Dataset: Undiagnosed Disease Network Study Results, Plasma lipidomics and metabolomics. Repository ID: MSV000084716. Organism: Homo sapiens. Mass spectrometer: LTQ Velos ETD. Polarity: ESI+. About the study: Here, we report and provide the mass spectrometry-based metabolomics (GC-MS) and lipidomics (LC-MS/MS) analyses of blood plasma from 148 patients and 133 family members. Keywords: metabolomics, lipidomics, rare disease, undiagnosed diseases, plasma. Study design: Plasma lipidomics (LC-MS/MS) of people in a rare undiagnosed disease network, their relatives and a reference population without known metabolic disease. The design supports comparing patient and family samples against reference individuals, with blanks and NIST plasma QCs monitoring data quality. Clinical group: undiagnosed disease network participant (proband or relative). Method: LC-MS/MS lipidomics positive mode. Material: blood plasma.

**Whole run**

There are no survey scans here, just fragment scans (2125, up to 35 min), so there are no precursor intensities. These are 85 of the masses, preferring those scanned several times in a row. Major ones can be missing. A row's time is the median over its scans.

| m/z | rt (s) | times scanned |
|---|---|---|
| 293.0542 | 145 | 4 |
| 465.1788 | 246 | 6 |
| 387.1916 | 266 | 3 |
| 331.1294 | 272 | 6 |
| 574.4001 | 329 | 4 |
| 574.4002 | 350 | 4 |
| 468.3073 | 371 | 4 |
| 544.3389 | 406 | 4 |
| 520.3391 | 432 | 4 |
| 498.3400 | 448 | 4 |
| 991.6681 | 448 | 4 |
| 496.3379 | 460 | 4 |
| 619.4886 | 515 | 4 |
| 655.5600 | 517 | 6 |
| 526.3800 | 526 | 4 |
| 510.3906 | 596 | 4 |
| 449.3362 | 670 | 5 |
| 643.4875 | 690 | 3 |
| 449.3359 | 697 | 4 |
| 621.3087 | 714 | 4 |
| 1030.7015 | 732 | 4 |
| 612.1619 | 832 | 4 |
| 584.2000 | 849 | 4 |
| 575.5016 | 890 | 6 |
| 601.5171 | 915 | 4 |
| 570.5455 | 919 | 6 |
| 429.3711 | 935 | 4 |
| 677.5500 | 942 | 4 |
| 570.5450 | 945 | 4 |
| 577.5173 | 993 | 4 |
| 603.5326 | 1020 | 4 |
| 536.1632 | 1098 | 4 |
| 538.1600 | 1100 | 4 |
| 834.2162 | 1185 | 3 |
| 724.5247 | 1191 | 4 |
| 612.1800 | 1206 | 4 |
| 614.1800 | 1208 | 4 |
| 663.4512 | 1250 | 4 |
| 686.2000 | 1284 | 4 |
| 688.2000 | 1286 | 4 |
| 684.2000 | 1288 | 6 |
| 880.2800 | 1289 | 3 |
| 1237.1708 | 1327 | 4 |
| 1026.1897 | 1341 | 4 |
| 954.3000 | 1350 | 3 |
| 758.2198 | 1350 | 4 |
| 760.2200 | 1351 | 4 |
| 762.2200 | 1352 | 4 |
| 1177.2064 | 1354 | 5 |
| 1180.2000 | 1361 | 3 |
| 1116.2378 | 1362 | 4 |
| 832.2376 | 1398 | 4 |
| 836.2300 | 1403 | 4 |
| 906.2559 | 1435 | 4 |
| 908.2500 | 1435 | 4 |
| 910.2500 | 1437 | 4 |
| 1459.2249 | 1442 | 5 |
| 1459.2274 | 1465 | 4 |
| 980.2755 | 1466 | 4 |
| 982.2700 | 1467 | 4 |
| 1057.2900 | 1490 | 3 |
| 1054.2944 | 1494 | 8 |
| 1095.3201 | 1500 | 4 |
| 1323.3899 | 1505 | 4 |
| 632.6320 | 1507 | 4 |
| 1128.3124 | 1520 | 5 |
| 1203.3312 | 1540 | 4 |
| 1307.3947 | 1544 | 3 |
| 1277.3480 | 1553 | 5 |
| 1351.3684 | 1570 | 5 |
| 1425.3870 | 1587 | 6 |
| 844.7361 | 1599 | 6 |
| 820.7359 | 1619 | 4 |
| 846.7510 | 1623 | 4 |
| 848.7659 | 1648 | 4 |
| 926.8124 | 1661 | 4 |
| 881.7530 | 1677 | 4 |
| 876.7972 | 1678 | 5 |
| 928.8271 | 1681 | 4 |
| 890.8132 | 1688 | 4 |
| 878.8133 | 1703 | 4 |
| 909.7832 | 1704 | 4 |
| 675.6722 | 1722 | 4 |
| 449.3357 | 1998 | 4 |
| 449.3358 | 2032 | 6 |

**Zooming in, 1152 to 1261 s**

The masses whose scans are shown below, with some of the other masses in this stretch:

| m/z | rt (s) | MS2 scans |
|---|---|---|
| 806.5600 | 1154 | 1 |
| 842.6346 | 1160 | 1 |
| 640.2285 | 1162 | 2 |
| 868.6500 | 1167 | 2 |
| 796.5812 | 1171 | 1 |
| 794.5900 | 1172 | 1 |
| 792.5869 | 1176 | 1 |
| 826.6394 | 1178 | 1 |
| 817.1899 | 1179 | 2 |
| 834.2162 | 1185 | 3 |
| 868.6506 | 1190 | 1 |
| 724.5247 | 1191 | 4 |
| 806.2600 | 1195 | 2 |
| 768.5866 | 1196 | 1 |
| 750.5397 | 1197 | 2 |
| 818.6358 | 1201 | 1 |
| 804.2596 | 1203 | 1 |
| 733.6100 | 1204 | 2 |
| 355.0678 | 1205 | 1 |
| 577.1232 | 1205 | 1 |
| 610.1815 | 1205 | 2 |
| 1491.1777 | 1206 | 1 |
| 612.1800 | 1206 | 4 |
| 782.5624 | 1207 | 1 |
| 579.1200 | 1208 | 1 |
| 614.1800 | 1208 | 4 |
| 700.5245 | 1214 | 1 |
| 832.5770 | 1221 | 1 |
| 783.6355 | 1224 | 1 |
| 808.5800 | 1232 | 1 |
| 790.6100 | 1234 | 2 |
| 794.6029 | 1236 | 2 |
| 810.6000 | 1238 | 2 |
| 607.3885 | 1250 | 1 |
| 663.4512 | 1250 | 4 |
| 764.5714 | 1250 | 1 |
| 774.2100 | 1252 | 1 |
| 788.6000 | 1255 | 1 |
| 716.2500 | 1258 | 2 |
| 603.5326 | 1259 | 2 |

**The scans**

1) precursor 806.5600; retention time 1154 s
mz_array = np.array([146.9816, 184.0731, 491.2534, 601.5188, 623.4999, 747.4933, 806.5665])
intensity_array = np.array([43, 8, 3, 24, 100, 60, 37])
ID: Probably PC 36:3, C44H82NO8P, as [M+Na]+.
Peaks: 806.5665 = C44H82NNaO8P+ precursor; 747.4933 = C41H73NaO8P+ loss of C3H9N; 146.9816 = C2H5NaO4P+

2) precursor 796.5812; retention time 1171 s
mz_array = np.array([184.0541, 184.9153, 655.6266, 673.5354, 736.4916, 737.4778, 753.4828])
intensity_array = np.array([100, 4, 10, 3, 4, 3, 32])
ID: Tentative composition C45H83NO8P+. A better scan would help confirm this. Much of the strong signal is not assigned to this ion.

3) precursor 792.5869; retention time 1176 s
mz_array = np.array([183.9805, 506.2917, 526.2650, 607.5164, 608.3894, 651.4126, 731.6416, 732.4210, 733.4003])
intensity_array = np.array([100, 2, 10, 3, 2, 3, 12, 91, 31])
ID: Tentative composition C46H83NO7P+. Much of the strong signal is not assigned to this ion.

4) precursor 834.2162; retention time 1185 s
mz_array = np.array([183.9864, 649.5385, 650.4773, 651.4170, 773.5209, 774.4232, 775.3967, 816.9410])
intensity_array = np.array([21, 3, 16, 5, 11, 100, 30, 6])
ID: Reads as siloxane background ion. A better scan would help confirm this.

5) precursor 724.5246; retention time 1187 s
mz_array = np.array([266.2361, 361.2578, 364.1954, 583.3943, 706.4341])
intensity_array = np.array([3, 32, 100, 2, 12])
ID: The ion is C41H75NO7P+. Likely class: Glycerophospholipids. A better scan would help confirm this.

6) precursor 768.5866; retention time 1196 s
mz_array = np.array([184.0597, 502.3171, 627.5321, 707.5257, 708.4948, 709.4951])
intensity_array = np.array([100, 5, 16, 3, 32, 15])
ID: Tentative composition C44H83NO7P+. A better scan would help confirm this.
Peaks: 627.5321 = C41H71O4+; 184.0597 = C8H10NO4+

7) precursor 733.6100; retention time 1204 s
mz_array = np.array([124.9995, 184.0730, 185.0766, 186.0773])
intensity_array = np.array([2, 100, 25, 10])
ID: Tentative composition C41H84N2O6P+. What was isolated is the M+2 isotope of that ion.

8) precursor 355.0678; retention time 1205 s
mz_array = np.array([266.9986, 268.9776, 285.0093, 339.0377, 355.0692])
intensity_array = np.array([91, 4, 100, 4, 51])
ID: Reads as siloxane background ion.

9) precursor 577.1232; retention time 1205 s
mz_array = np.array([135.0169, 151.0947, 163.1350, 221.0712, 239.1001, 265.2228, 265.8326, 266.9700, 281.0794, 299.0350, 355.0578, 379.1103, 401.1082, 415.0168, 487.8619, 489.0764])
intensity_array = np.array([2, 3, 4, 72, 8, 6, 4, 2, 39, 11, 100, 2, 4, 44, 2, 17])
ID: Reads as siloxane background ion. A better scan would help confirm this.

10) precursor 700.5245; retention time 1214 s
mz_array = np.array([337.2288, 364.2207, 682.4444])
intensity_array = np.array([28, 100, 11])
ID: Tentative composition C39H75NO7P+. A better scan would help confirm this.

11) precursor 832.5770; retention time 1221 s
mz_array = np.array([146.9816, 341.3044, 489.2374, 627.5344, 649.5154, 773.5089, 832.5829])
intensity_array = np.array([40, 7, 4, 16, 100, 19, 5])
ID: Tentatively the lipid PC 38:4 (C46H84NO8P, [M+Na]+).
Peaks: 832.5829 = C46H84NNaO8P+ precursor; 773.5089 = C43H75NaO8P+ loss of C3H9N; 489.2374 = C25H39NaO6P+; 341.3044 = C21H41O3+; 146.9816 = C2H5NaO4P+

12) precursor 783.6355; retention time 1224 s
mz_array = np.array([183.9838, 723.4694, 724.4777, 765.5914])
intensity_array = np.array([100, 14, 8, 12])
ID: The ion is C45H88N2O6P+. A better scan would help confirm this. Much of the strong signal is not assigned to this ion.

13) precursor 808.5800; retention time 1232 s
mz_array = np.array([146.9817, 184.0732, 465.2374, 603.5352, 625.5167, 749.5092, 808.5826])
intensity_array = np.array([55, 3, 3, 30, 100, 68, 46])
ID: Tentative composition C44H84NNaO8P+. Likely class: Glycerophospholipids.
Peaks: 808.5826 = C44H84NNaO8P+ precursor; 749.5092 = C41H75NaO8P+ loss of C3H9N; 603.5352 = C39H71O4+; 146.9817 = C2H5NaO4P+

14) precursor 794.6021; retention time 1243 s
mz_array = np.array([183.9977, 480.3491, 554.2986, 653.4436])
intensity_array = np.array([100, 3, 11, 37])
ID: Tentative composition C46H85NO7P+. A better scan would help confirm this. Much of the strong signal is not assigned to this ion.

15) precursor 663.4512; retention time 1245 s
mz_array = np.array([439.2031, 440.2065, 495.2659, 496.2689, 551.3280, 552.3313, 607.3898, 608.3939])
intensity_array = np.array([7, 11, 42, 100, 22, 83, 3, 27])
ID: Likely Tris(2,4-di-tert-butylphenyl)phosphate, CC(C)(C)c1ccc(OP(=O)(Oc2ccc(C(C)(C)C)cc2C(C)(C)C)Oc2ccc(C(C)(C)C)cc2C(C)(C)C)c(C(C)(C)C)c1 (C42H63O4P, [M+H]+).

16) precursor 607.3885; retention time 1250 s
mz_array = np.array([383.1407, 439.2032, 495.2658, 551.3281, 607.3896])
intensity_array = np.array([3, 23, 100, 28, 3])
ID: Likely formula C38H55O4P ([M+H]+, ion C38H56O4P+). Likely class: Organic phosphoric acids and derivatives.
Possible structures for C38H55O4P [M+H]+ (probability): CC(C)(C)c1ccc(OP(=O)(Oc2ccc(C(C)(C)C)cc2C(C)(C)C)Oc2ccc(C(C)(C)C)cc2C(C)(C)C)cc1 (in silico) 0.16; (2-tert-butylphenyl) bis(2,4-ditert-butylphenyl) phosphate, CC(C)(C)c1ccc(OP(=O)(Oc2ccccc2C(C)(C)C)Oc2ccc(C(C)(C)C)cc2C(C)(C)C)c(C(C)(C)C)c1 0.04; none of these 0.80
Peaks: 607.3896 = C38H56O4P+ precursor; 551.3281 = C34H48O4P+ loss of C4H8; 495.2658 = C30H40O4P+; 439.2032 = C26H32O4P+

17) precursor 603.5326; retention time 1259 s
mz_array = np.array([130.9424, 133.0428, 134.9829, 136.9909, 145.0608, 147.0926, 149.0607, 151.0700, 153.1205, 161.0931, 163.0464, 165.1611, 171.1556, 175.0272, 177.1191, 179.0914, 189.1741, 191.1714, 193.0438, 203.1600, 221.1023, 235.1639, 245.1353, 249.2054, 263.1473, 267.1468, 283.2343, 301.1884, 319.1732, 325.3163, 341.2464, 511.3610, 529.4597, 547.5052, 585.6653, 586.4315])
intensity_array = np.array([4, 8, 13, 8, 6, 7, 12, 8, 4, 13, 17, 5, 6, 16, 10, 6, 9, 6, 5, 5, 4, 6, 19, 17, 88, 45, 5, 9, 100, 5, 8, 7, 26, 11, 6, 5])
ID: The ion is C39H71O4+. A better scan would help confirm this. Much of the strong signal is not assigned to this ion.

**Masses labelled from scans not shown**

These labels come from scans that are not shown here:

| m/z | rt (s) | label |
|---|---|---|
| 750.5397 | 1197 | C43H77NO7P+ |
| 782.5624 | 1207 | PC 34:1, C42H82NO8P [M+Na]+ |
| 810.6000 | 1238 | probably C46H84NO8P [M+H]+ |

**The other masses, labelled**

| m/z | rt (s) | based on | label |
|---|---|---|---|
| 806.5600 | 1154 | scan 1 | likely PC 36:3, C44H82NO8P [M+Na]+ |
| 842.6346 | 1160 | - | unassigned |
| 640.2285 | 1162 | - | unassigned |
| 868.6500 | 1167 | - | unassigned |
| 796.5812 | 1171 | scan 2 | tentatively C45H83NO8P+ (the spectrum may be mixed) |
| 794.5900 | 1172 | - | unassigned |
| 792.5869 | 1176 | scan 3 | tentatively C46H83NO7P+ (the spectrum may be mixed) |
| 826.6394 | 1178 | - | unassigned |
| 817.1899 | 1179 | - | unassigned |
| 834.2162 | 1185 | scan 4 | probably a siloxane background ion |
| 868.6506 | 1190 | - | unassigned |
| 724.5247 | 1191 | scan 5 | probably C41H75NO7P+ |
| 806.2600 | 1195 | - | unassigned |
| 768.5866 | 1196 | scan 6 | tentatively C44H83NO7P+ |
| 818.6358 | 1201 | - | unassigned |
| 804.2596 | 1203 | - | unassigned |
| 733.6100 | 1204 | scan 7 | perhaps an isotope peak of C41H84N2O6P+ |
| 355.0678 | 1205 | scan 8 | probably a siloxane background ion |
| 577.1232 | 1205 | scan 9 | probably a siloxane background ion |
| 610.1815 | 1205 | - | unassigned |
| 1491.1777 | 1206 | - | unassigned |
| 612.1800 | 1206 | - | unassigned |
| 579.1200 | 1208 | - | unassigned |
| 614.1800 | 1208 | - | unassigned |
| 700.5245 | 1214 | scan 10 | tentatively C39H75NO7P+ |
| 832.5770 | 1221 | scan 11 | tentatively PC 38:4, C46H84NO8P [M+Na]+ |
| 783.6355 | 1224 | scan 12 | probably C45H88N2O6P+ (the spectrum may be mixed) |
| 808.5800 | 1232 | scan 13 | tentatively C44H84NNaO8P+ |
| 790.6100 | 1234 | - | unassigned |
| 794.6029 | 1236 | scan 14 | tentatively C46H85NO7P+ (the spectrum may be mixed) |
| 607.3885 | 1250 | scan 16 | probably C38H55O4P [M+H]+ |
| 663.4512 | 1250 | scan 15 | likely Tris(2,4-di-tert-butylphenyl)phosphate, C42H63O4P [M+H]+, usually a lab contaminant |
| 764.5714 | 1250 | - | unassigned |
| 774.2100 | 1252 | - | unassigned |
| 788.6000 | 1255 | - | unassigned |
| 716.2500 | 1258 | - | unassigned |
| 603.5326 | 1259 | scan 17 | probably C39H71O4+ (the spectrum may be mixed) |